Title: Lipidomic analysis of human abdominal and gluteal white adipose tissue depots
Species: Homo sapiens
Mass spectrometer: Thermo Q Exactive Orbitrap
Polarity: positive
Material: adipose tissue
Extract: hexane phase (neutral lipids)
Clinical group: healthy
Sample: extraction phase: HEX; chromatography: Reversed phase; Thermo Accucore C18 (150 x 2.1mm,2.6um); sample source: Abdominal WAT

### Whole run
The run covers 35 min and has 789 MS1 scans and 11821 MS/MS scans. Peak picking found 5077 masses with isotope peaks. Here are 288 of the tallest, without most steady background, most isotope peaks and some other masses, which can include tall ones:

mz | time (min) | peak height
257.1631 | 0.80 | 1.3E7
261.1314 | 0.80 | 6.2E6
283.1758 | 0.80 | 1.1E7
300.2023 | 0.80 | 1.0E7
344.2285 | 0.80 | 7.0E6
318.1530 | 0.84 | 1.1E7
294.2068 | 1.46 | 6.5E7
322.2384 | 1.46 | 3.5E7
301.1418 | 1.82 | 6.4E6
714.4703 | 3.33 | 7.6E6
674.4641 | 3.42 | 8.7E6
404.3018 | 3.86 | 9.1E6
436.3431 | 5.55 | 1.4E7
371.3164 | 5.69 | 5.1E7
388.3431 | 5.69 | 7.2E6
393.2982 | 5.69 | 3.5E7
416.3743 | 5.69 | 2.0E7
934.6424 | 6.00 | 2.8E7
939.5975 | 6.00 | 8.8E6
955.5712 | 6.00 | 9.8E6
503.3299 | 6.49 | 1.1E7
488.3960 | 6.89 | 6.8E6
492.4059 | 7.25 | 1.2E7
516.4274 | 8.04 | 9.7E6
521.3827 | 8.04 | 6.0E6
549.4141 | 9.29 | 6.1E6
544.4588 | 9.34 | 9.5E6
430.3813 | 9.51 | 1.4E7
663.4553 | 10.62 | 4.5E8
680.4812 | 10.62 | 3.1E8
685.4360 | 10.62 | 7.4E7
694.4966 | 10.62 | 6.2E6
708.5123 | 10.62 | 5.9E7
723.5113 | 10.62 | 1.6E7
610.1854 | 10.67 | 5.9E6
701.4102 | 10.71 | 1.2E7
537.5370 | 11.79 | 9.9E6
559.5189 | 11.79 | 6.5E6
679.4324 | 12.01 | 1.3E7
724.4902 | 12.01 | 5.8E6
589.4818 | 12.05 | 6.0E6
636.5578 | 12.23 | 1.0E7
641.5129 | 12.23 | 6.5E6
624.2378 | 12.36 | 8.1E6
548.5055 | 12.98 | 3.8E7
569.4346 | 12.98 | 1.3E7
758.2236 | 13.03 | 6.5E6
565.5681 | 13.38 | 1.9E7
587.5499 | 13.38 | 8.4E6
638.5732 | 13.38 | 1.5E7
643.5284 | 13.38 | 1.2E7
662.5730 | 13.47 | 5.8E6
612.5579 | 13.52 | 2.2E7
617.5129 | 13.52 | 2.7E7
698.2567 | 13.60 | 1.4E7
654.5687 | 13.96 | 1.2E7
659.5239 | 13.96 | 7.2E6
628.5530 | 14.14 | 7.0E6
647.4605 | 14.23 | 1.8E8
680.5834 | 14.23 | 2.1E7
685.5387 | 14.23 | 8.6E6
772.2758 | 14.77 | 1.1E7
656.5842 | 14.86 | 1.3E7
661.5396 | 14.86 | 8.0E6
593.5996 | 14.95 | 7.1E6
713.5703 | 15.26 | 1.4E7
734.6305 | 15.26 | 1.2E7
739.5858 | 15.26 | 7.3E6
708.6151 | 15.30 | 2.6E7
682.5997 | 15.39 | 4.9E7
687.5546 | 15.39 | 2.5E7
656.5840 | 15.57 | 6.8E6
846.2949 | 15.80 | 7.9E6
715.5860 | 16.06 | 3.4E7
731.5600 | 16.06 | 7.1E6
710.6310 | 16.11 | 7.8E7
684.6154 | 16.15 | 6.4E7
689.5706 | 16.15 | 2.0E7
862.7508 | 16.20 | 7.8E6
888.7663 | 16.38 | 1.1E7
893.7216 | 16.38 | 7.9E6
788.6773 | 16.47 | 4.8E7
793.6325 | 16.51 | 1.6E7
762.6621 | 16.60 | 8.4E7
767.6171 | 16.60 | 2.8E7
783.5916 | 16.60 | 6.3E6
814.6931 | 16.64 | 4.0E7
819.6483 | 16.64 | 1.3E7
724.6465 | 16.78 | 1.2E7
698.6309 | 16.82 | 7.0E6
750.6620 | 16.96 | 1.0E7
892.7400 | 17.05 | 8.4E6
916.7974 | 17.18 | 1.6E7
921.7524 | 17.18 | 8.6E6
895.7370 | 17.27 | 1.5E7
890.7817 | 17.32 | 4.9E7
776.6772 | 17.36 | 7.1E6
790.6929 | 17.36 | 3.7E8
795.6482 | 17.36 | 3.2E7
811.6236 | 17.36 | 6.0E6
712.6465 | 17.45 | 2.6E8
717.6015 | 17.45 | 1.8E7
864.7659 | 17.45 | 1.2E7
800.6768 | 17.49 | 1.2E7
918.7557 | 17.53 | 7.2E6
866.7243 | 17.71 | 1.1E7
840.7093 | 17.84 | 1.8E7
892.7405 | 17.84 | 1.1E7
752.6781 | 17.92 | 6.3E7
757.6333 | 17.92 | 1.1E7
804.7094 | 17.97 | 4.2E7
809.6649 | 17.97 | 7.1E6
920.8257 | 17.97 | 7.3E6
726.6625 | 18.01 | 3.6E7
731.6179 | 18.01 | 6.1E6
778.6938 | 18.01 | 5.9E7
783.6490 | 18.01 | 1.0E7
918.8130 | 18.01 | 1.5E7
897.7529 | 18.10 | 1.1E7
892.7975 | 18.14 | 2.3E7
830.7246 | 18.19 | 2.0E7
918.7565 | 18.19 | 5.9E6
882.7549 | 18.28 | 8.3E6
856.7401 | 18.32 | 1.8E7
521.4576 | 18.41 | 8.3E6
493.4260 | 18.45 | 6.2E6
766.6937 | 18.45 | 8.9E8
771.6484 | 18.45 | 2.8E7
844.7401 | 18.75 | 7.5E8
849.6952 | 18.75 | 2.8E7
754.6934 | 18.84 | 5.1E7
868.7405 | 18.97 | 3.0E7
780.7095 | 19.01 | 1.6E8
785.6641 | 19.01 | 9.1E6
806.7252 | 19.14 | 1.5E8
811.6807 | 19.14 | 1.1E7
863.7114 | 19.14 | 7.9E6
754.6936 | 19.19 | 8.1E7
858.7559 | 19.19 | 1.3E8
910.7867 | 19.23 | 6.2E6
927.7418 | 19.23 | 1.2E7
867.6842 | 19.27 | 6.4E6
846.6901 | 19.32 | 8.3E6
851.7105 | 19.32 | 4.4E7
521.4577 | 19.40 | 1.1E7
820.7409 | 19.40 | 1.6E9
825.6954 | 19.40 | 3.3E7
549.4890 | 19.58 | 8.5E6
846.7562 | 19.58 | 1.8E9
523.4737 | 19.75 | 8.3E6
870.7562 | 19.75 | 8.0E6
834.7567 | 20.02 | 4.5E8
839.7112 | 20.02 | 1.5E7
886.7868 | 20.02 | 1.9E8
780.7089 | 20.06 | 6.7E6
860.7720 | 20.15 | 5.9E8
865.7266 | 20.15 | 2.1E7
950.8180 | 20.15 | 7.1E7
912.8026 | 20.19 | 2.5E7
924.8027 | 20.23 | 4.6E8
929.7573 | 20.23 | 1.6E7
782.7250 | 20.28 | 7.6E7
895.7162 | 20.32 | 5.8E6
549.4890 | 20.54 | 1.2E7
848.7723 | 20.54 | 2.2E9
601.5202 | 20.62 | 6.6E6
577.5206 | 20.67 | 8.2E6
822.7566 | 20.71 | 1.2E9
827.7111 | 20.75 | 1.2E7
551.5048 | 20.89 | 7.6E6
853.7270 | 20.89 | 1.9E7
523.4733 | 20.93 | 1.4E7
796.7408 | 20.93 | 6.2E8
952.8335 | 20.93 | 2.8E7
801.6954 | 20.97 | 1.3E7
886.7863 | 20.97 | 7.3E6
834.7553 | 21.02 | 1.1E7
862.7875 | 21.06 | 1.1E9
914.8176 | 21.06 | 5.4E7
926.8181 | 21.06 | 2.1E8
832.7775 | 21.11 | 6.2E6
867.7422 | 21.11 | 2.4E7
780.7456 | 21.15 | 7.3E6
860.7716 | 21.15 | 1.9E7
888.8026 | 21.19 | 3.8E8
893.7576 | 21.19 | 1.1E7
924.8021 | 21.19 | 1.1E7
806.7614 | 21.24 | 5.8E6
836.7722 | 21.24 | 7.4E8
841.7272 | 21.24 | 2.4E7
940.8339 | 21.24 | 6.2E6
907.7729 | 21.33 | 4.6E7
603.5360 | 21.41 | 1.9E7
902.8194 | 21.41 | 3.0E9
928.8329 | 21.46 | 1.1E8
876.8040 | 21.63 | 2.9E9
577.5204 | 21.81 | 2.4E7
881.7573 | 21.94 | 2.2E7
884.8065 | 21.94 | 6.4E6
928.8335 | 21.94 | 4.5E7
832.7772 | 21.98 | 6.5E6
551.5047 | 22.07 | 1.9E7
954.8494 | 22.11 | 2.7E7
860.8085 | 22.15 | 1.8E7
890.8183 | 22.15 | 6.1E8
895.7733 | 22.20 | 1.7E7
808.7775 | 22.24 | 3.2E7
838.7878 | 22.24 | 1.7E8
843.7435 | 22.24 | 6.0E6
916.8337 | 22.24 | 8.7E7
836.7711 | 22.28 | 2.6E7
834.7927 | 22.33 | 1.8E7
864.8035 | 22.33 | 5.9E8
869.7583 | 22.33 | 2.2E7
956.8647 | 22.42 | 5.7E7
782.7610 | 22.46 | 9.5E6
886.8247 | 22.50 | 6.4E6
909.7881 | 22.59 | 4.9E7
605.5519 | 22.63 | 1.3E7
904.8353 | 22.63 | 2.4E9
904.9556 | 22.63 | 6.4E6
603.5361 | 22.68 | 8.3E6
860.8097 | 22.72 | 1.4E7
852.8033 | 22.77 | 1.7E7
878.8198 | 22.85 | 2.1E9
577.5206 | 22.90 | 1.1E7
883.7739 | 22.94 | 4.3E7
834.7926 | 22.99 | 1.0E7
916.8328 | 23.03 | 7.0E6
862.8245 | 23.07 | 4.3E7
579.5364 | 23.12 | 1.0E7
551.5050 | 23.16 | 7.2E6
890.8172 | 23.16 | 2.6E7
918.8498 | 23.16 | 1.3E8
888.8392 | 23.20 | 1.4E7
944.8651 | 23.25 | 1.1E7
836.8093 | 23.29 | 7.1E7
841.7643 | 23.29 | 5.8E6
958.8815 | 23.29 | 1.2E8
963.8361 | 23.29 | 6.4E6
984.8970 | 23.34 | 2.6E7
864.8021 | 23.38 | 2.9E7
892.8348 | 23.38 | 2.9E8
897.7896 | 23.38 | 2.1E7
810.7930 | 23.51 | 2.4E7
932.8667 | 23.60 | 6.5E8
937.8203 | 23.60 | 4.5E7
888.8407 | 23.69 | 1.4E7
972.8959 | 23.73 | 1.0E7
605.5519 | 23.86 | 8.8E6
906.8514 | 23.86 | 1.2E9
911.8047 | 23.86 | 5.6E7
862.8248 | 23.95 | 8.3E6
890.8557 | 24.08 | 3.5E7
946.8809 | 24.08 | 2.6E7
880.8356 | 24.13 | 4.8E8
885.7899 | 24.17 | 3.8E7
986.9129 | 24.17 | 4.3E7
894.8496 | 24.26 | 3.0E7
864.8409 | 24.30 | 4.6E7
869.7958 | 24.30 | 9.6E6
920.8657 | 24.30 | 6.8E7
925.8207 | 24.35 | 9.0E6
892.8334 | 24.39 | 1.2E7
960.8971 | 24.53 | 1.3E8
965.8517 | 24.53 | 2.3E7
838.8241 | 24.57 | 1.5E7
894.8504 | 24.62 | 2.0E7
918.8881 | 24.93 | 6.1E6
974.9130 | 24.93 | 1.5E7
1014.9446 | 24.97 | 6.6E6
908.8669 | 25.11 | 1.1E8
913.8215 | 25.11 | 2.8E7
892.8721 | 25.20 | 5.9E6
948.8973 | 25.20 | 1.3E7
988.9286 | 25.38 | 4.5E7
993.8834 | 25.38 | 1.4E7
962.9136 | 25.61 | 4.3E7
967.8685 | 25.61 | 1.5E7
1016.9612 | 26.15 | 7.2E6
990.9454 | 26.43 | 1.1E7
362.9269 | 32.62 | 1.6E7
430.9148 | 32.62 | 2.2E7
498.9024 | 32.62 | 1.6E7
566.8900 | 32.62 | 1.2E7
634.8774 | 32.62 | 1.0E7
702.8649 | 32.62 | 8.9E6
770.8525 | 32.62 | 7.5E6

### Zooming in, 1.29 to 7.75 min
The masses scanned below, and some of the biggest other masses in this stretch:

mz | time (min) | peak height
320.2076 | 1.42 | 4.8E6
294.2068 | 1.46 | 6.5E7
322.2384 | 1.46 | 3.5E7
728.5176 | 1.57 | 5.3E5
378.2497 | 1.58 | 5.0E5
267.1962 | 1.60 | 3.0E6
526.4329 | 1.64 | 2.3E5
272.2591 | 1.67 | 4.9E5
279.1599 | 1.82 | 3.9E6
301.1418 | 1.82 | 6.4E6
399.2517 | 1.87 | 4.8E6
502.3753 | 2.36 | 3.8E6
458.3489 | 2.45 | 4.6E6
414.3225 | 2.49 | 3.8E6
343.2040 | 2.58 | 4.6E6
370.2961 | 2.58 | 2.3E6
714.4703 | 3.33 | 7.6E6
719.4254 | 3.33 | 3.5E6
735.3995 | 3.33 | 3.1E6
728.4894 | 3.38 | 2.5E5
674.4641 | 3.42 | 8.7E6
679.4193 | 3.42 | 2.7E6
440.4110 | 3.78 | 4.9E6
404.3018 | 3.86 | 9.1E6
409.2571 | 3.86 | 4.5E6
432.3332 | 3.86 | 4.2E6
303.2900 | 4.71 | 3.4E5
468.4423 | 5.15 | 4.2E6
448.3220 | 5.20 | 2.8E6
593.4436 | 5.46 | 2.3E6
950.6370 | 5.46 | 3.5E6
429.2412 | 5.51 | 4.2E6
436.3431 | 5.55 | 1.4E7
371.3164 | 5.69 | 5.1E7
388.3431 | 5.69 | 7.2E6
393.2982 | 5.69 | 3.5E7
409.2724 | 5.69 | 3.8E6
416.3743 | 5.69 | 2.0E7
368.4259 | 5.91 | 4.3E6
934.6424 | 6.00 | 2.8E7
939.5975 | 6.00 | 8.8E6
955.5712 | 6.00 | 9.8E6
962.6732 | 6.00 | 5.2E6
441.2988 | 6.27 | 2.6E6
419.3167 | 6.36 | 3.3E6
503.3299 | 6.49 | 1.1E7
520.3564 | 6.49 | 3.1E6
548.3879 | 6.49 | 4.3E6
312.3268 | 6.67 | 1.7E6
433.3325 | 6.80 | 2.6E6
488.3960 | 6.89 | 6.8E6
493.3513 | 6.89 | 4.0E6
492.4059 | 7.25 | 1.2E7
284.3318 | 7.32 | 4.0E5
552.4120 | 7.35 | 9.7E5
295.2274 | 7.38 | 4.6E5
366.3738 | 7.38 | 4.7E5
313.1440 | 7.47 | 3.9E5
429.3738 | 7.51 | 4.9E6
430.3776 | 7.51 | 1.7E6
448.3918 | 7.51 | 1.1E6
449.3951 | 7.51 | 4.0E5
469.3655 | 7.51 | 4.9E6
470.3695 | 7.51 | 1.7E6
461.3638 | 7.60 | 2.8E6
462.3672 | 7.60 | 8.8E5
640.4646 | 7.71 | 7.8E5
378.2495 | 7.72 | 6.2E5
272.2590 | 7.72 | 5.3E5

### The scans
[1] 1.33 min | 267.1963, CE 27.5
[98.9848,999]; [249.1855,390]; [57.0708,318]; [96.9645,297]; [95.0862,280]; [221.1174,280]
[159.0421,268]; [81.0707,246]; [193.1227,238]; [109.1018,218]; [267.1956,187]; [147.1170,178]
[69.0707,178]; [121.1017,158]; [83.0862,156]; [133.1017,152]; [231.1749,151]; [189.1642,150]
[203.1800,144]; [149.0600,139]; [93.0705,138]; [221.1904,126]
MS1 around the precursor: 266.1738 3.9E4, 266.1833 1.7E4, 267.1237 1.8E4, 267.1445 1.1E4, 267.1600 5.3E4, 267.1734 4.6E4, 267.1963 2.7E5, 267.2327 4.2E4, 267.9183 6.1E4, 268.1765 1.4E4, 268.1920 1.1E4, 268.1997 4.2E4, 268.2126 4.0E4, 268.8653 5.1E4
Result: Ion formula C16H27O3+; adduct and structure open. (p = 0.98).
Peak formulas, by exact mass:
- 267.1956 = precursor
- 249.1855 = C16H25O2+ (loss of H2O)
- 231.1749 = C16H23O+ (loss of 2 H2O)
- 221.1904 = C15H25O+ (loss of CH2O2)
- 203.1800 = C15H23+ (loss of CH2O2 + H2O)
- 193.1227 = C12H17O2+ (loss of C4H10O)
- 189.1642 = C14H21+ (loss of C2H6O3)
- 147.1170 = C11H15+
- 133.1017 = C10H13+
- 109.1018 = C8H13+
- 95.0862 = C7H11+
- 93.0705 = C7H9+
- 83.0862 = C6H11+
- 81.0707 = C6H9+
- 69.0707 = C5H9+
- 57.0708 = C4H9+

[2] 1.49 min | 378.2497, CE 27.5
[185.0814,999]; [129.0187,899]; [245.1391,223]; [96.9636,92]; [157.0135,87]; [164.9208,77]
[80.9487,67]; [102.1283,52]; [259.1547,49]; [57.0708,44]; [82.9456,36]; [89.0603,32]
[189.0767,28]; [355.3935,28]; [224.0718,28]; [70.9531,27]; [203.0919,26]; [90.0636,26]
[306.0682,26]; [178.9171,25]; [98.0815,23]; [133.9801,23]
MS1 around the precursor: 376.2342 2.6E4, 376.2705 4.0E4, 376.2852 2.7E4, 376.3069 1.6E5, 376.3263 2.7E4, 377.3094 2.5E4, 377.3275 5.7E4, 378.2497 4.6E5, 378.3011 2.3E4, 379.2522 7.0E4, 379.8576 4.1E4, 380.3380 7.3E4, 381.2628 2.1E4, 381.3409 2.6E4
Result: Likely Tributyl citrate, CCCCOC(=O)CC(O)(CC(=O)OCCCC)C(=O)OCCCC (C18H32O7, [M+NH4]+). (p = 0.72). Likely class: Carboxylic acids and derivatives.
Peak formulas, by exact mass:
- 259.1547 = C13H23O5+
- 245.1391 = C12H21O5+ from *C(O)(CC(=O)OCCCC)C(=O)OCCCC
- 185.0814 = C9H13O4+
- 157.0135 = C6H5O5+
- 129.0187 = C5H5O4+
- 57.0708 = C4H9+ from *CCCC
Possible structures for C18H32O7 [M+NH4]+ (probability):
- Tributyl citrate, CCCCOC(=O)CC(O)(CC(=O)OCCCC)C(=O)OCCCC (72%)
- tris(2-methylpropyl) 2-hydroxypropane-1,2,3-tricarboxylate, CC(C)COC(=O)CC(O)(CC(=O)OCC(C)C)C(=O)OCC(C)C (5%)
- dibutyl 2-(1-butylperoxyethenyl)-2-hydroxybutanedioate, C=C(OOCCCC)C(O)(CC(=O)OCCCC)C(=O)OCCCC (3%)
- other (20%)

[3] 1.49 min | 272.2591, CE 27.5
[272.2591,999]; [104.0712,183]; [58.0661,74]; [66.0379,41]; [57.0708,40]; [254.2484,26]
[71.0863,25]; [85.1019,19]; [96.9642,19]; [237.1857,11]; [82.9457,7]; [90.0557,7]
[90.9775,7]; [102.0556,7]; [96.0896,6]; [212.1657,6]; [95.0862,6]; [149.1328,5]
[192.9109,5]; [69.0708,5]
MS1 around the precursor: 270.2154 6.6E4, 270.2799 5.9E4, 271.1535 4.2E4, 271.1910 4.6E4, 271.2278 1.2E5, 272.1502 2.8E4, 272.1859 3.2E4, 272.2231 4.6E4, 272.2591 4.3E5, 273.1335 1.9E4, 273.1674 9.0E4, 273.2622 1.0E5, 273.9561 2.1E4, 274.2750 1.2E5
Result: [M+H]+ of C16H33NO2; a weak lead is 2-(Dodecyldimethylammonio)acetate, CCCCCCCCCCCC[N+](C)(C)CC(=O)[O-] or something close to it. (p = 0.68). Likely class: Carboxylic acids and derivatives.
Peak formulas, by exact mass:
- 272.2591 = precursor
- 254.2484 = C16H32NO+ (loss of H2O)
- 104.0712 = C4H10NO2+
- 85.1019 = C6H13+
- 71.0863 = C5H11+
- 58.0661 = C3H8N+
- 57.0708 = C4H9+

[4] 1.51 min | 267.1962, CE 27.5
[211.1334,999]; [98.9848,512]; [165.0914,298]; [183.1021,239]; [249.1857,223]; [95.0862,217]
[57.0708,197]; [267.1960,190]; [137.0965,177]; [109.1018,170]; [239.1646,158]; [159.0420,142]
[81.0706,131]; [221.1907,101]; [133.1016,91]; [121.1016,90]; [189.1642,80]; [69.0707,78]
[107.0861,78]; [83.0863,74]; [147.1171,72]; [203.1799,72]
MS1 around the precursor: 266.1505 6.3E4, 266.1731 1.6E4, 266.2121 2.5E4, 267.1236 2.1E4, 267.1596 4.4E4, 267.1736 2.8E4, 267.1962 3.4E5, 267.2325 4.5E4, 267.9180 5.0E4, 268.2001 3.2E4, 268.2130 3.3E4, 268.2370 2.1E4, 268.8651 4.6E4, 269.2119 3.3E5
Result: Tentative composition C16H27O3+. (p = 0.56).
Peak formulas, by exact mass:
- 267.1960 = precursor
- 249.1857 = C16H25O2+ (loss of H2O)
- 239.1646 = C14H23O3+ (loss of C2H4)
- 221.1907 = C15H25O+ (loss of CH2O2)
- 211.1334 = C12H19O3+ (loss of C4H8)
- 203.1799 = C15H23+ (loss of CH2O2 + H2O)
- 189.1642 = C14H21+ (loss of C2H6O3)
- 183.1021 = C10H15O3+ (loss of C6H12)
- 165.0914 = C10H13O2+
- 147.1171 = C11H15+
- 137.0965 = C9H13O+
- 133.1016 = C10H13+
- 109.1018 = C8H13+
- 107.0861 = C8H11+
- 95.0862 = C7H11+
- 83.0863 = C6H11+
- 81.0706 = C6H9+
- 69.0707 = C5H9+
- 57.0708 = C4H9+

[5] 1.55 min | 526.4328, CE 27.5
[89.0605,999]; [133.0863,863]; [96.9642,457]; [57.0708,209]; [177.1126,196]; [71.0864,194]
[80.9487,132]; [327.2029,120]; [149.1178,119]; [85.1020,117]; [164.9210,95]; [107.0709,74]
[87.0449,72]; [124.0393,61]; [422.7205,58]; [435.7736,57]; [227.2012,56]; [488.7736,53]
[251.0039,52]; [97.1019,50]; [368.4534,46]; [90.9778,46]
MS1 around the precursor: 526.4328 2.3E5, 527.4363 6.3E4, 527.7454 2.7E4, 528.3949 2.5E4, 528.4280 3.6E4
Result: C27H60NO8+; most likely C27H56O8 as [M+NH4]+. No structure assigned. (p = 0.83). Likely class: Organooxygen compounds.
Peak formulas, by exact mass:
- 327.2029 = C14H31O8+
- 227.2012 = C14H27O2+
- 107.0709 = C4H11O3+
- 97.1019 = C7H13+
- 87.0449 = C4H7O2+
- 85.1020 = C6H13+
- 71.0864 = C5H11+
- 57.0708 = C4H9+
Possible structures for C27H56O8 [M+NH4]+ (probability):
- CCCCCCCCCCCCCOCCOCCOCCOCCOCCOCCOCCO (13%)
- CC(C)CCCCCCCCCCOCCOCCOCCOCCOCCOCCOCCO (7%)
- CCCCCCCCCCCC(C)OCCOCCOCCOCCOCCOCCOCCO (in silico) (4%)
- other (76%)

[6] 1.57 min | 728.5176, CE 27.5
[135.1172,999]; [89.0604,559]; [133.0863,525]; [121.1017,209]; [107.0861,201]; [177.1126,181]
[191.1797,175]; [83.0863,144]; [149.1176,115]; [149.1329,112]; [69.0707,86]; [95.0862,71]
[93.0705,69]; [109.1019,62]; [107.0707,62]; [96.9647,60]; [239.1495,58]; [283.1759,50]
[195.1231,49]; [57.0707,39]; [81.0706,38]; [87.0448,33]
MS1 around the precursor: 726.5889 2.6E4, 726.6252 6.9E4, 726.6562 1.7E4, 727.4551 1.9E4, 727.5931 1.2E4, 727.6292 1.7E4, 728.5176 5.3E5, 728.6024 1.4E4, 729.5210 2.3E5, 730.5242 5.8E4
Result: Tentative composition C36H74NO13+. The call may need more than this one scan. (p = 0.81).
Peak formulas, by exact mass:
- 283.1759 = C12H27O7+
- 239.1495 = C10H23O6+
- 195.1231 = C8H19O5+
- 191.1797 = C14H23+
- 177.1126 = C8H17O4+
- 133.0863 = C6H13O3+
- 109.1019 = C8H13+
- 107.0861 = C8H11+
- 107.0707 = C4H11O3+
- 95.0862 = C7H11+
- 93.0705 = C7H9+
- 89.0604 = C4H9O2+
- 83.0863 = C6H11+
- 69.0707 = C5H9+
Possible structures for C36H70O13 [M+NH4]+ (probability):
- CCCCCCCCCC(=O)OCCOCCOCCOCCOCCOCCOCCOCCOCCOCCOC(=O)CCCCC (12%)
- CCCCC(CC)C(=O)OCCOCCOCCOCCOCCOCCOCCOCCOCCOCCOC(=O)C(CC)CCCC (8%)
- CCCCCCCC(=O)OCCOCCOCCOCCOCCOCCOCCOCCOCCOCCOC(=O)C(CC)CCCC (4%)
- other (76%)

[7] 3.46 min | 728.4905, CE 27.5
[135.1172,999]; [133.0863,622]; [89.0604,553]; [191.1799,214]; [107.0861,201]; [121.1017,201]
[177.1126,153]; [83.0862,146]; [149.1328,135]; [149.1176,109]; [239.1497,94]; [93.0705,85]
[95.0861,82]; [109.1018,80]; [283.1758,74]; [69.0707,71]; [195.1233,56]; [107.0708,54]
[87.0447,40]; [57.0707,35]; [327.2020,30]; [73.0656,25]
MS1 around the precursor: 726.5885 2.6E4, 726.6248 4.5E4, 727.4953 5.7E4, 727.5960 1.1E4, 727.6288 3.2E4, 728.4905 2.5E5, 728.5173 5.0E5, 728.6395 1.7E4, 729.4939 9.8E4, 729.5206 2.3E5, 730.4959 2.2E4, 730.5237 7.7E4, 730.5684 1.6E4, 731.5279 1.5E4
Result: By mass alone: 133.0863 C6H13O3+, 109.1018 C8H13+, 107.0861 C8H11+, 107.0708 C4H11O3+, 95.0861 C7H11+, 93.0705 C7H9+, 89.0604 C4H9O2+, 83.0862 C6H11+, 69.0707 C5H9+. Often a marker: 133.0863 (polyethylene glycol unit), 89.0604 (polyethylene glycol unit); isomers are possible. No confident formula. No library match. The spectrum may be mixed.

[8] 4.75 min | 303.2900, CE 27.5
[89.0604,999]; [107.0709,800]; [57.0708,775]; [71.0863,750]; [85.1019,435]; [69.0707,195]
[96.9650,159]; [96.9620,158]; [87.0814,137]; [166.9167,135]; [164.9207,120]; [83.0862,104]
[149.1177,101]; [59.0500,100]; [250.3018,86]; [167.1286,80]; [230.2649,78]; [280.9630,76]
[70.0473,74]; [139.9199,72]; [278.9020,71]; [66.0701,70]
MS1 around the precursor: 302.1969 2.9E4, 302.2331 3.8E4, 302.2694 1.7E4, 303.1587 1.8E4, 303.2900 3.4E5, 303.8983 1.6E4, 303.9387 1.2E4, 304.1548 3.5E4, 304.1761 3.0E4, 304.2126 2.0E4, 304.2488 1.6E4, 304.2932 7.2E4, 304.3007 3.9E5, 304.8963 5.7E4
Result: [M+H]+ of C18H38O3; a weak lead is 2-(2-tetradecoxyethoxy)ethanol, CCCCCCCCCCCCCCOCCOCCO or something close to it. (p = 0.54). Likely class: Organooxygen compounds.
Peak formulas, by exact mass:
- 107.0709 = C4H11O3+
- 87.0814 = C5H11O+
- 85.1019 = C6H13+
- 83.0862 = C6H11+
- 71.0863 = C5H11+
- 69.0707 = C5H9+
- 59.0500 = C3H7O+
- 57.0708 = C4H9+

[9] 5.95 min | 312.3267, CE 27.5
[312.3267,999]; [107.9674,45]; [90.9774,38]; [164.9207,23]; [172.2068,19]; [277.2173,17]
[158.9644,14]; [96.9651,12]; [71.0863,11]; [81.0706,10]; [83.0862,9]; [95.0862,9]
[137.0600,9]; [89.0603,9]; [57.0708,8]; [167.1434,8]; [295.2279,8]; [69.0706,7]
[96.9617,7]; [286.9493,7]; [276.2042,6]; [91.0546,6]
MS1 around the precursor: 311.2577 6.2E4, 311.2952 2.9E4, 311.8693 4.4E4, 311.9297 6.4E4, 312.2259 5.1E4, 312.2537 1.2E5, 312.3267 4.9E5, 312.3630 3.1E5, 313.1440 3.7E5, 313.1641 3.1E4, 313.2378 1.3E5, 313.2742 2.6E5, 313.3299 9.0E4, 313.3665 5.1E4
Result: Tentative composition C20H42NO+. The call may need more than this one scan. The spectrum may be mixed.

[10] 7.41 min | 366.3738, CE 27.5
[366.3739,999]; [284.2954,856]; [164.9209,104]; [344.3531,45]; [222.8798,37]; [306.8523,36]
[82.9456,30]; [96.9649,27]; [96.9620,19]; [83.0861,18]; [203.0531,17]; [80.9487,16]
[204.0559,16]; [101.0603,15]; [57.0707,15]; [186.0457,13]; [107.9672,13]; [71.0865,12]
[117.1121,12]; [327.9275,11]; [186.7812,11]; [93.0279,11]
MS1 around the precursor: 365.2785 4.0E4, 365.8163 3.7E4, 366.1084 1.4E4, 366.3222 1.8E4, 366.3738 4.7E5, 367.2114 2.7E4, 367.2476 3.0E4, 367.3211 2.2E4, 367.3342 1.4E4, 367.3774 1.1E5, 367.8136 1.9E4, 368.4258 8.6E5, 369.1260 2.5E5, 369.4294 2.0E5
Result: Candidate ion formulas, none certain: C24H48NO+ 0.57. The first would be C24H47NO as [M+H]+. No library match.

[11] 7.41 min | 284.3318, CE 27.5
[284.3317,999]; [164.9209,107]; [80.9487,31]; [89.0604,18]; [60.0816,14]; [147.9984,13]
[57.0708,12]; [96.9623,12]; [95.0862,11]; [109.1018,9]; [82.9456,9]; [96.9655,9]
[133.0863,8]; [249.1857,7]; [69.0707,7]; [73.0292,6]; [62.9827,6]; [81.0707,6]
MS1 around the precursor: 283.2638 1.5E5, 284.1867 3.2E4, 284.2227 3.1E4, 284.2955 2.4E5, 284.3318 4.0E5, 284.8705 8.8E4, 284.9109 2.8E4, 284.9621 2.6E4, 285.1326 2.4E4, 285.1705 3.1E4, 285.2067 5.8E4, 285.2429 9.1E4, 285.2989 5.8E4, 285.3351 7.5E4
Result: Tentative composition C19H42N+. The call may need more than this one scan. The spectrum may be mixed.

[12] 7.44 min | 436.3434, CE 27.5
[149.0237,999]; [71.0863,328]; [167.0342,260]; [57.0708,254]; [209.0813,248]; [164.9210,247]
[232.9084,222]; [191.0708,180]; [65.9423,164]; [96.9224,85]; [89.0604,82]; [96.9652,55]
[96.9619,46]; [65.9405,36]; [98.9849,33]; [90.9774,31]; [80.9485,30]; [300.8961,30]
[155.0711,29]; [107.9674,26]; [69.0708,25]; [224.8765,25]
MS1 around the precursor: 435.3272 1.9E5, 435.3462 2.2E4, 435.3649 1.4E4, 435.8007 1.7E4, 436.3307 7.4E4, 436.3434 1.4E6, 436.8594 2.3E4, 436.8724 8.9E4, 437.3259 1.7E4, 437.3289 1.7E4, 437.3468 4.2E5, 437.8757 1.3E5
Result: [M+NH4]+ of C26H42O4; a weak lead is Diisononyl phthalate, CC(C)CCCCCCOC(=O)c1ccccc1C(=O)OCCCCCCC(C)C or something close to it. (p = 0.58). Likely class: Benzene and substituted derivatives.
Peak formulas, by exact mass:
- 209.0813 = C11H13O4+
- 191.0708 = C11H11O3+
- 167.0342 = C8H7O4+
- 149.0237 = C8H5O3+
- 71.0863 = C5H11+
- 57.0708 = C4H9+
Possible structures for C26H42O4 [M+NH4]+ (probability):
- Diisononyl phthalate, CC(C)CCCCCCOC(=O)c1ccccc1C(=O)OCCCCCCC(C)C (38%)
- Dinonyl phthalate, CCCCCCCCCOC(=O)c1ccccc1C(=O)OCCCCCCCCC (5%)
- Octyl decyl phthalate, CCCCCCCCCCOC(=O)c1ccccc1C(=O)OCCCCCCCC (4%)
- other (53%)

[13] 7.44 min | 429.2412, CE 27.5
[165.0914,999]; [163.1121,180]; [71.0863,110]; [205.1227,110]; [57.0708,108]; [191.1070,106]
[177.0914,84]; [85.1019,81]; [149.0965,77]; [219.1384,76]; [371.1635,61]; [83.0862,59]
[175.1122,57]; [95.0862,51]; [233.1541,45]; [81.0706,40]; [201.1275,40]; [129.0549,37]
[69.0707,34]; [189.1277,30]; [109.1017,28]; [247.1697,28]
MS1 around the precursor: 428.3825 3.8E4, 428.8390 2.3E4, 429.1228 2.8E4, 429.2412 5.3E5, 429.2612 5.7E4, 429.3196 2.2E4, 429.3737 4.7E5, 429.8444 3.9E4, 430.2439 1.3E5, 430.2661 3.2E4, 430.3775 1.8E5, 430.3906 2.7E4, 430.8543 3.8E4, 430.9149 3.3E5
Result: [M+K]+ of C24H38O4; best candidate, uncertain: 9'-Carboxy-alpha-chromanol, Cc1c(C)c2c(c(C)c1O)CCC(C)(CCCC(C)CCCC(C)C(=O)O)O2. A better scan would help confirm this. (p = 0.56) The spectrum may be mixed.
Peak formulas, by exact mass:
- 371.1635 = C20H28KO4+ (loss of C4H10)
- 233.1541 = C15H21O2+
- 219.1384 = C14H19O2+
- 205.1227 = C13H17O2+
- 191.1070 = C12H15O2+
- 177.0914 = C11H13O2+
- 175.1122 = C12H15O+
- 165.0914 = C10H13O2+
- 163.1121 = C11H15O+
- 149.0965 = C10H13O+
- 95.0862 = C7H11+
- 85.1019 = C6H13+
- 83.0862 = C6H11+
- 81.0706 = C6H9+
- 71.0863 = C5H11+
- 57.0708 = C4H9+
Possible structures for C24H38O4 [M+K]+ (probability):
- 9'-Carboxy-alpha-chromanol, Cc1c(C)c2c(c(C)c1O)CCC(C)(CCCC(C)CCCC(C)C(=O)O)O2 (56%)
- other (44%)

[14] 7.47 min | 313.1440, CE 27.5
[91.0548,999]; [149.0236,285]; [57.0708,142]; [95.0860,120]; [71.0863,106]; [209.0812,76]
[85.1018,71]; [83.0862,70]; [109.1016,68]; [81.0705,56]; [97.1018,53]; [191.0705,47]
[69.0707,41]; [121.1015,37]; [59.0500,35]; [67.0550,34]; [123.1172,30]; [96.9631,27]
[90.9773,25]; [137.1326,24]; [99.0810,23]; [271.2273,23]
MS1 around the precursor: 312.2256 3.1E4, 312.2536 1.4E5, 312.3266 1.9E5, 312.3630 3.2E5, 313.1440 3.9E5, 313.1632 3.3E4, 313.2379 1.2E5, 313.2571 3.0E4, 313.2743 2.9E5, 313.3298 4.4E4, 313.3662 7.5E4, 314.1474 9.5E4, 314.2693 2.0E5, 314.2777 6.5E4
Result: Likely Benzyl butyl phthalate, CCCCOC(=O)c1ccccc1C(=O)OCc1ccccc1 or a close isomer (C19H20O4, [M+H]+). (p = 0.87) Likely class: Benzene and substituted derivatives. The spectrum may be mixed.
Peak formulas, by exact mass:
- 209.0812 = C11H13O4+
- 191.0705 = C11H11O3+
- 149.0236 = C8H5O3+
- 109.1016 = C8H13+
- 97.1018 = C7H13+
- 95.0860 = C7H11+
- 91.0548 = C7H7+
- 85.1018 = C6H13+
- 83.0862 = C6H11+
- 81.0705 = C6H9+
- 71.0863 = C5H11+
- 69.0707 = C5H9+
- 57.0708 = C4H9+

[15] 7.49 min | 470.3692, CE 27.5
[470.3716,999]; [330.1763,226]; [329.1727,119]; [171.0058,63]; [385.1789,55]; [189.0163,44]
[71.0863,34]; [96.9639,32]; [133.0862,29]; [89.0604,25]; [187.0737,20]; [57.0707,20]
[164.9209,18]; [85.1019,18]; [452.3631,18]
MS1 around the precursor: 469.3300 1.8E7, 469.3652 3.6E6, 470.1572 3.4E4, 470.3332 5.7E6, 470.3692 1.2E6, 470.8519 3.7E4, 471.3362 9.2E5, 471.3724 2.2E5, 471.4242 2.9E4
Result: By mass alone: 133.0862 C6H13O3+, 89.0604 C4H9O2+, 85.1019 C6H13+, 71.0863 C5H11+, 57.0707 C4H9+. No confident formula. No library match. The spectrum may be mixed.

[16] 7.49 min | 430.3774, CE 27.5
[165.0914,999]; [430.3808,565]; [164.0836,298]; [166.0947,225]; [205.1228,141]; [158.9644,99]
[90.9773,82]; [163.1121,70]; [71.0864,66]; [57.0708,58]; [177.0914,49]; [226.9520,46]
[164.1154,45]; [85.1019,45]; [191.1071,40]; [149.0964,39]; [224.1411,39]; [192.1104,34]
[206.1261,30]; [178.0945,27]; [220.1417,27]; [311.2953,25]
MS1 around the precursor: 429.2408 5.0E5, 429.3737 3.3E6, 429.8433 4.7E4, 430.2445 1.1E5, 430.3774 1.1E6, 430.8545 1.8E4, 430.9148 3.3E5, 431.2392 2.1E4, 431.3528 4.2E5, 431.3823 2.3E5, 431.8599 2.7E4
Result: Ion formula C29H49O2+; adduct and structure open. What was isolated is the M+1 isotope of that ion. (p = 0.92)

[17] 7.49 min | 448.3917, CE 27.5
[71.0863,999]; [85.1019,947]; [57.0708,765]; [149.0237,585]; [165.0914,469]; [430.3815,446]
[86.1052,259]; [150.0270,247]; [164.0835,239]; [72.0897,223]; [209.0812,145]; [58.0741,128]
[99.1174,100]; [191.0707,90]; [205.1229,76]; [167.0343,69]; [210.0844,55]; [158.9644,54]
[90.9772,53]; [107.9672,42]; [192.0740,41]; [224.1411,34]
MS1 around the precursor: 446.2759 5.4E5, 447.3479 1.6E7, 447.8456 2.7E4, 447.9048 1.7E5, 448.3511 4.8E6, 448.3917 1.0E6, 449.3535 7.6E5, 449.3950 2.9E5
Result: Precursor loses H2O to 430.3815. By mass alone: 149.0237 C8H5O3+, 99.1174 C7H15+, 85.1019 C6H13+, 71.0863 C5H11+. Often a marker: 149.0237 (phthalate); isomers are possible. No confident formula. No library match. The spectrum may be mixed.

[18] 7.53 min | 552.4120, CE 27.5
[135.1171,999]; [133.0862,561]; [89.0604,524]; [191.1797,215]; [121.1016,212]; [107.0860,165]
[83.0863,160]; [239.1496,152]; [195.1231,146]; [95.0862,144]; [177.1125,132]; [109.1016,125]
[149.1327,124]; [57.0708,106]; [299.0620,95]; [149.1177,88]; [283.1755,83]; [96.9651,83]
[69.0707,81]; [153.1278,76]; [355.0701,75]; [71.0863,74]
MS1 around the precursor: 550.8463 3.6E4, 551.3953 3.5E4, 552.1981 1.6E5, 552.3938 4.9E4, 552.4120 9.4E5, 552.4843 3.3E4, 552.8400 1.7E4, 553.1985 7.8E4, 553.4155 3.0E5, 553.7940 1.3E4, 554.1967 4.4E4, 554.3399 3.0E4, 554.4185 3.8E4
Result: Tentative composition C28H58NO9+. (p = 0.64).
Peak formulas, by exact mass:
- 239.1496 = C10H23O6+
- 195.1231 = C8H19O5+
- 191.1797 = C14H23+
- 177.1125 = C8H17O4+
- 153.1278 = C10H17O+
- 133.0862 = C6H13O3+
- 109.1016 = C8H13+
- 107.0860 = C8H11+
- 95.0862 = C7H11+
- 89.0604 = C4H9O2+
- 83.0863 = C6H11+
- 71.0863 = C5H11+
- 69.0707 = C5H9+
- 57.0708 = C4H9+

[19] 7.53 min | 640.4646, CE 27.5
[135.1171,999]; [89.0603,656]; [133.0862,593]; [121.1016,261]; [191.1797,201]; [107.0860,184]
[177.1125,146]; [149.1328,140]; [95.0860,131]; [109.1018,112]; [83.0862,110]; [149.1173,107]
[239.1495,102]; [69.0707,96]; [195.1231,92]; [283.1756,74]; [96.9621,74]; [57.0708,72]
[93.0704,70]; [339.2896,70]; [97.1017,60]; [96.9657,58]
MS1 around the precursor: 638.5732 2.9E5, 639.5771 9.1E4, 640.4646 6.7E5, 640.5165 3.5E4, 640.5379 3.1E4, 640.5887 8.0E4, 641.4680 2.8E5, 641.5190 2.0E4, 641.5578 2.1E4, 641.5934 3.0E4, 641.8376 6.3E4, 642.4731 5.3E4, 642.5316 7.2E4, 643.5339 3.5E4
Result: Tentative composition C32H66NO11+. The call may need more than this one scan. (p = 0.79).
Peak formulas, by exact mass:
- 239.1495 = C10H23O6+
- 195.1231 = C8H19O5+
- 191.1797 = C14H23+
- 177.1125 = C8H17O4+
- 133.0862 = C6H13O3+
- 109.1018 = C8H13+
- 107.0860 = C8H11+
- 97.1017 = C7H13+
- 95.0860 = C7H11+
- 93.0704 = C7H9+
- 89.0603 = C4H9O2+
- 83.0862 = C6H11+
- 69.0707 = C5H9+
- 57.0708 = C4H9+

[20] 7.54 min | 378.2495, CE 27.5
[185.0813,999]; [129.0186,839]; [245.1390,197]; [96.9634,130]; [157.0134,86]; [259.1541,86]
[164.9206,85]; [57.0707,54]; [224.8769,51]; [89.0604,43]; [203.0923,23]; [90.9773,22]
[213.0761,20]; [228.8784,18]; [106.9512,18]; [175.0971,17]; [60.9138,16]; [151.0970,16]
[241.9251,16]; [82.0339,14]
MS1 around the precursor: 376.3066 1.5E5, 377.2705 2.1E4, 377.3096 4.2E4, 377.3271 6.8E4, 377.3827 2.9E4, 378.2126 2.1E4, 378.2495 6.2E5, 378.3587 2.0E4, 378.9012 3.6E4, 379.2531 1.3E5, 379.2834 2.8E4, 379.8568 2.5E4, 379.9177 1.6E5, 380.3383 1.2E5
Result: Likely Tributyl citrate, CCCCOC(=O)CC(O)(CC(=O)OCCCC)C(=O)OCCCC (C18H32O7, [M+NH4]+). (p = 0.73). Likely class: Carboxylic acids and derivatives.
Peak formulas, by exact mass:
- 245.1390 = C12H21O5+ from *C(O)(CC(=O)OCCCC)C(=O)OCCCC
- 185.0813 = C9H13O4+
- 157.0134 = C6H5O5+
- 129.0186 = C5H5O4+
- 89.0604 = C4H9O2+
- 57.0707 = C4H9+ from *CCCC
Possible structures for C18H32O7 [M+NH4]+ (probability):
- Tributyl citrate, CCCCOC(=O)CC(O)(CC(=O)OCCCC)C(=O)OCCCC (73%)
- tris(2-methylpropyl) 2-hydroxypropane-1,2,3-tricarboxylate, CC(C)COC(=O)CC(O)(CC(=O)OCC(C)C)C(=O)OCC(C)C (5%)
- dibutyl 2-(1-butylperoxyethenyl)-2-hydroxybutanedioate, C=C(OOCCCC)C(O)(CC(=O)OCCCC)C(=O)OCCCC (3%)
- other (19%)

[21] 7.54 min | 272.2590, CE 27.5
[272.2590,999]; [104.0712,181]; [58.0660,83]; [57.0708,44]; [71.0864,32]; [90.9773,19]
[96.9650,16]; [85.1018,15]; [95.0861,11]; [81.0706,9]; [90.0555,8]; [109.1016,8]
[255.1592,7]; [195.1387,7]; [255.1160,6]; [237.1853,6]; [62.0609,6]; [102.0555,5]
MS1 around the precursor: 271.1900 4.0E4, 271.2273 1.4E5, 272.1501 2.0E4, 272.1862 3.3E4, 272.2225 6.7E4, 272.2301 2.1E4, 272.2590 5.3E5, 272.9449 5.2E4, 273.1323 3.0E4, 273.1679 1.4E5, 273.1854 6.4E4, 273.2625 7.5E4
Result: [M+H]+ of C16H33NO2; a weak lead is 2-(Dodecyldimethylammonio)acetate, CCCCCCCCCCCC[N+](C)(C)CC(=O)[O-] or something close to it. (p = 0.69). Likely class: Carboxylic acids and derivatives.
Peak formulas, by exact mass:
- 272.2590 = precursor
- 109.1016 = C8H13+
- 104.0712 = C4H10NO2+
- 95.0861 = C7H11+
- 90.0555 = C3H8NO2+
- 85.1018 = C6H13+
- 81.0706 = C6H9+
- 71.0864 = C5H11+
- 58.0660 = C3H8N+
- 57.0708 = C4H9+

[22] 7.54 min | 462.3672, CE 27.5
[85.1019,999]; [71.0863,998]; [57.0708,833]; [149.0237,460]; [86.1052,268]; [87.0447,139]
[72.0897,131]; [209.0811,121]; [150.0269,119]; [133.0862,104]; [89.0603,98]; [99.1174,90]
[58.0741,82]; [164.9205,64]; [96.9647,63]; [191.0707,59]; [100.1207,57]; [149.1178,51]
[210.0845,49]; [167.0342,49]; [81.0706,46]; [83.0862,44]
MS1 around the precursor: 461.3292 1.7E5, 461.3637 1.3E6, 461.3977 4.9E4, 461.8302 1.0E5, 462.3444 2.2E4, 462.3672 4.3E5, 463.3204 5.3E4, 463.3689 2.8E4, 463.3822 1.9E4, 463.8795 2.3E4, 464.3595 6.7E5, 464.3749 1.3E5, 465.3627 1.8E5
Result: C29H49O4+; most likely C29H48O4 as [M+H]+. No structure assigned. (p = 0.87) Likely class: Benzene and substituted derivatives. What was isolated is the M+1 isotope of that ion.

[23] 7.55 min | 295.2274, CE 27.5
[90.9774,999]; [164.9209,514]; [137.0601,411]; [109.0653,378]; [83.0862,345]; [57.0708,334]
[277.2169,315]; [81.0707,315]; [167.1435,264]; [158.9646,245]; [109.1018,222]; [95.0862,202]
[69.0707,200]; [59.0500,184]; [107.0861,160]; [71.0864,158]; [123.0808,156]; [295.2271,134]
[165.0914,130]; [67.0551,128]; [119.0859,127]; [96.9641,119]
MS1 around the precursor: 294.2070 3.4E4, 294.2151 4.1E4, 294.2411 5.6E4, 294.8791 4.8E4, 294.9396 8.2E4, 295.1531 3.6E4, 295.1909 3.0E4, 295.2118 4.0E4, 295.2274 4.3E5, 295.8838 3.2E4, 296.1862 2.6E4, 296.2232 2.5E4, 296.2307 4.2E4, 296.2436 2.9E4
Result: Ion formula C18H31O3+; adduct and structure open. (p = 0.99).
Peak formulas, by exact mass:
- 295.2271 = precursor
- 277.2169 = C18H29O2+ (loss of H2O)
- 167.1435 = C11H19O+
- 165.0914 = C10H13O2+
- 137.0601 = C8H9O2+
- 123.0808 = C8H11O+
- 119.0859 = C9H11+
- 109.1018 = C8H13+
- 109.0653 = C7H9O+
- 107.0861 = C8H11+
- 95.0862 = C7H11+
- 83.0862 = C6H11+
- 81.0707 = C6H9+
- 71.0864 = C5H11+
- 69.0707 = C5H9+
- 67.0551 = C5H7+
- 59.0500 = C3H7O+
- 57.0708 = C4H9+

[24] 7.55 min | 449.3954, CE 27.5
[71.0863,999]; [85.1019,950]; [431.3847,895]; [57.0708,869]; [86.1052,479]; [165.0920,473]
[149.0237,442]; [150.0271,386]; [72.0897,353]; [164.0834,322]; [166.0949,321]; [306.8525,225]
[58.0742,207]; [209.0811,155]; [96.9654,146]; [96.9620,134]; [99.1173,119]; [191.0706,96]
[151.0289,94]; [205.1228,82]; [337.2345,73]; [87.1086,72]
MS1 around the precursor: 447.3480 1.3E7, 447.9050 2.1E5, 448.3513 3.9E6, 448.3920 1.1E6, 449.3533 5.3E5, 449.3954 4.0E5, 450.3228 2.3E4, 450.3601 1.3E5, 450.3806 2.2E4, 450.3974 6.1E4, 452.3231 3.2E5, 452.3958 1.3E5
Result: By mass alone: 165.0920 C10H13O2+, 149.0237 C8H5O3+, 99.1173 C7H15+, 85.1019 C6H13+, 71.0863 C5H11+. Often a marker: 149.0237 (phthalate); isomers are possible. No confident formula. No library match. The spectrum may be mixed.

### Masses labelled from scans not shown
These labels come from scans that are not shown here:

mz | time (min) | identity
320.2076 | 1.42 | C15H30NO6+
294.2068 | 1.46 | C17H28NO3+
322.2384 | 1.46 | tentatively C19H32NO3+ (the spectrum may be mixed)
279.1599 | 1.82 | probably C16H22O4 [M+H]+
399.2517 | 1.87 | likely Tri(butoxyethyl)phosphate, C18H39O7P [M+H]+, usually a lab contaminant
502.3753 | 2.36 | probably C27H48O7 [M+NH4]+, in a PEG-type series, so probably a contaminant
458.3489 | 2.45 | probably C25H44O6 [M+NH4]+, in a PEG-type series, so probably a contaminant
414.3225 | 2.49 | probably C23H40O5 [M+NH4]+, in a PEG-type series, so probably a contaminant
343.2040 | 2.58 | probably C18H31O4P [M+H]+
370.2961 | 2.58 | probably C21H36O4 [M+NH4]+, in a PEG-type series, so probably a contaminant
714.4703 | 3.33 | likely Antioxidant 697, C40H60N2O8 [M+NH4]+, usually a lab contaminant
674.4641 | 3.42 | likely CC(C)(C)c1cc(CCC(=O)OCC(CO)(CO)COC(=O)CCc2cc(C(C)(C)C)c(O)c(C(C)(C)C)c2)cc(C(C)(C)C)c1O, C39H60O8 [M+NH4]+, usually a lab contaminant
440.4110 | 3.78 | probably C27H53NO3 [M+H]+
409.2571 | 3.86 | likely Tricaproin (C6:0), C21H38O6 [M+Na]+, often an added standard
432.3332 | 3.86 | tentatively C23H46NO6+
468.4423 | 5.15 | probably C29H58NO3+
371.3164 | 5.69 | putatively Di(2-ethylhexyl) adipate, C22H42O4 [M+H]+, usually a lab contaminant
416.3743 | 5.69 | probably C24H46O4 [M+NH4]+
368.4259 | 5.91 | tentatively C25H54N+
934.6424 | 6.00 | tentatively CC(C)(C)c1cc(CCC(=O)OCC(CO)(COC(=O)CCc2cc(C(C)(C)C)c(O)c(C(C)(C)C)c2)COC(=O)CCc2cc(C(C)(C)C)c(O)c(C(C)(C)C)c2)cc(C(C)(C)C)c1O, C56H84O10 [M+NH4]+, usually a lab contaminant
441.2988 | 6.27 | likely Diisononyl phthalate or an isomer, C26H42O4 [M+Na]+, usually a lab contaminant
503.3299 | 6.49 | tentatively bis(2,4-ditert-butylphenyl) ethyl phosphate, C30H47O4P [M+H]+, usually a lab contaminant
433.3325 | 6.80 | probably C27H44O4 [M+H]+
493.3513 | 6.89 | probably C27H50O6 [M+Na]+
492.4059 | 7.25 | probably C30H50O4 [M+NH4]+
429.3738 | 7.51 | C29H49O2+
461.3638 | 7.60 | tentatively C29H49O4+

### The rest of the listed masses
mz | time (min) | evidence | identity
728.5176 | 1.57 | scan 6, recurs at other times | tentatively C36H74NO13+ (perhaps background, or a peak's tail)
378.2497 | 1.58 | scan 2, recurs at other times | likely Tributyl citrate, C18H32O7 [M+NH4]+, usually a lab contaminant (perhaps background, or a peak's tail)
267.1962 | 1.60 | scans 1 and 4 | C16H27O3+
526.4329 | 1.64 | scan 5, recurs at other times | probably C27H56O8 [M+NH4]+ (perhaps background, or a peak's tail)
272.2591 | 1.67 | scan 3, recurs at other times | tentatively 2-(Dodecyldimethylammonio)acetate or an isomer, C16H33NO2 [M+H]+, usually a lab contaminant (perhaps background, or a peak's tail)
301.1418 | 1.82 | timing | probably [M+Na]+ of the molecule that gives 279.1599 (C16H22O4)
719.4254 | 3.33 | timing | probably [M+Na]+ of the molecule that gives 714.4703 (likely Antioxidant 697), usually a lab contaminant
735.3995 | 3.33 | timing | probably [M+K]+ of the molecule that gives 714.4703 (likely Antioxidant 697), usually a lab contaminant
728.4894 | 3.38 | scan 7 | unassigned
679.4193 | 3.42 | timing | probably [M+Na]+ of the molecule that gives 674.4641 (C39H60O8), usually a lab contaminant
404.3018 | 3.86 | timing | probably [M+NH4]+ of the molecule that gives 409.2571 (likely Tricaproin (C6:0)), often an added standard
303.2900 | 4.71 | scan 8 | tentatively 2-(2-tetradecoxyethoxy)ethanol or an isomer, C18H38O3 [M+H]+, usually a lab contaminant
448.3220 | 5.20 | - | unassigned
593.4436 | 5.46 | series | likely an ethoxylated polymer, in a series 44.026 Da apart in neutral mass
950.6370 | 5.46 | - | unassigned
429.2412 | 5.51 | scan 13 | tentatively 9'-Carboxy-alpha-chromanol, C24H38O4 [M+K]+ (the spectrum may be mixed)
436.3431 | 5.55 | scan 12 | tentatively Diisononyl phthalate or an isomer, C26H42O4 [M+NH4]+, usually a lab contaminant
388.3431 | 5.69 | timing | probably [M+NH4]+ of the molecule that gives 371.3164 (putatively Di(2-ethylhexyl) adipate), usually a lab contaminant
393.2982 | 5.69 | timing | probably [M+Na]+ of the molecule that gives 371.3164 (putatively Di(2-ethylhexyl) adipate), usually a lab contaminant
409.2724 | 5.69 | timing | probably [M+K]+ of the molecule that gives 371.3164 (putatively Di(2-ethylhexyl) adipate), usually a lab contaminant
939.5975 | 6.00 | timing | probably [M+Na]+ of the molecule that gives 934.6424 (C56H84O10), usually a lab contaminant
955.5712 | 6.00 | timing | probably [M+K]+ of the molecule that gives 934.6424 (C56H84O10), usually a lab contaminant
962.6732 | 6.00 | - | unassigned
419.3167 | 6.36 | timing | probably [M+H]+ of the molecule that gives 441.2988 (likely Diisononyl phthalate or an isomer), usually a lab contaminant
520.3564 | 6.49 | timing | probably [M+NH4]+ of the molecule that gives 503.3299 (tentatively bis(2,4-ditert-butylphenyl) ethyl phosphate), usually a lab contaminant
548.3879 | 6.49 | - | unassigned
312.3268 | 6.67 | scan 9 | tentatively C20H42NO+ (the spectrum may be mixed)
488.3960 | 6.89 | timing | probably [M+NH4]+ of the molecule that gives 493.3513 (C27H50O6)
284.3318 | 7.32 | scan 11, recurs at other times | tentatively C19H42N+ (the spectrum may be mixed) (perhaps background, or a peak's tail)
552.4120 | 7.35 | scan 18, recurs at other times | tentatively C28H58NO9+ (perhaps background, or a peak's tail)
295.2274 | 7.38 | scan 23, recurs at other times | C18H31O3+ (perhaps background, or a peak's tail)
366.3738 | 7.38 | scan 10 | unassigned
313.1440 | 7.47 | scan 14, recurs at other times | likely Benzyl butyl phthalate or an isomer, C19H20O4 [M+H]+ (the spectrum may be mixed), usually a lab contaminant (perhaps background, or a peak's tail)
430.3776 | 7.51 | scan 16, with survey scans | probably an isotope peak of 429.3738
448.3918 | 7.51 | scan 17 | unassigned
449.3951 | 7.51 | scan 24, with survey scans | probably an isotope peak of 448.3918
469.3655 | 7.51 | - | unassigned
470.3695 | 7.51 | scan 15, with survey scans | probably an isotope peak of 469.3655
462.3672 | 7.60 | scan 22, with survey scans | probably an isotope peak of 461.3638
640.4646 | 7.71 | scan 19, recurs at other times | tentatively C32H66NO11+ (perhaps background, or a peak's tail)
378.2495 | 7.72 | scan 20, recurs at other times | likely Tributyl citrate, C18H32O7 [M+NH4]+, usually a lab contaminant (perhaps background, or a peak's tail)
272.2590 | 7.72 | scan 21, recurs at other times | tentatively 2-(Dodecyldimethylammonio)acetate or an isomer, C16H33NO2 [M+H]+, usually a lab contaminant (perhaps background, or a peak's tail)

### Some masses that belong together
- At 1.82 min, 2 masses probably come from one molecule, C16H22O4: 279.1599 [M+H]+ and 301.1418 [M+Na]+.
- At 3.33 min, 3 masses probably come from one molecule, likely Antioxidant 697 (C40H60N2O8), usually a lab contaminant: 714.4703 [M+NH4]+, 719.4254 [M+Na]+ and 735.3995 [M+K]+.
- At 3.42 min, 2 masses probably come from one molecule, likely CC(C)(C)c1cc(CCC(=O)OCC(CO)(CO)COC(=O)CCc2cc(C(C)(C)C)c(O)c(C(C)(C)C)c2)cc(C(C)(C)C)c1O (C39H60O8), usually a lab contaminant: 674.4641 [M+NH4]+ and 679.4193 [M+Na]+.
- At 3.86 min, 2 masses probably come from one molecule, likely Tricaproin (C6:0) (C21H38O6), often an added standard: 409.2571 [M+Na]+ and 404.3018 [M+NH4]+.
- At 5.69 min, 4 masses probably come from one molecule, putatively Di(2-ethylhexyl) adipate (C22H42O4), usually a lab contaminant: 371.3164 [M+H]+, 393.2982 [M+Na]+, 388.3431 [M+NH4]+ and 409.2724 [M+K]+.
- At 6.00 min, 3 masses probably come from one molecule, tentatively CC(C)(C)c1cc(CCC(=O)OCC(CO)(COC(=O)CCc2cc(C(C)(C)C)c(O)c(C(C)(C)C)c2)COC(=O)CCc2cc(C(C)(C)C)c(O)c(C(C)(C)C)c2)cc(C(C)(C)C)c1O (C56H84O10), usually a lab contaminant: 934.6424 [M+NH4]+, 939.5975 [M+Na]+ and 955.5712 [M+K]+.
- At 6.27 min, 2 masses probably come from one molecule, likely Diisononyl phthalate or an isomer (C26H42O4), usually a lab contaminant: 441.2988 [M+Na]+ and 419.3167 [M+H]+.
- At 6.49 min, 2 masses probably come from one molecule, tentatively bis(2,4-ditert-butylphenyl) ethyl phosphate (C30H47O4P), usually a lab contaminant: 503.3299 [M+H]+ and 520.3564 [M+NH4]+.
- At 6.89 min, 2 masses probably come from one molecule, C27H50O6: 493.3513 [M+Na]+ and 488.3960 [M+NH4]+.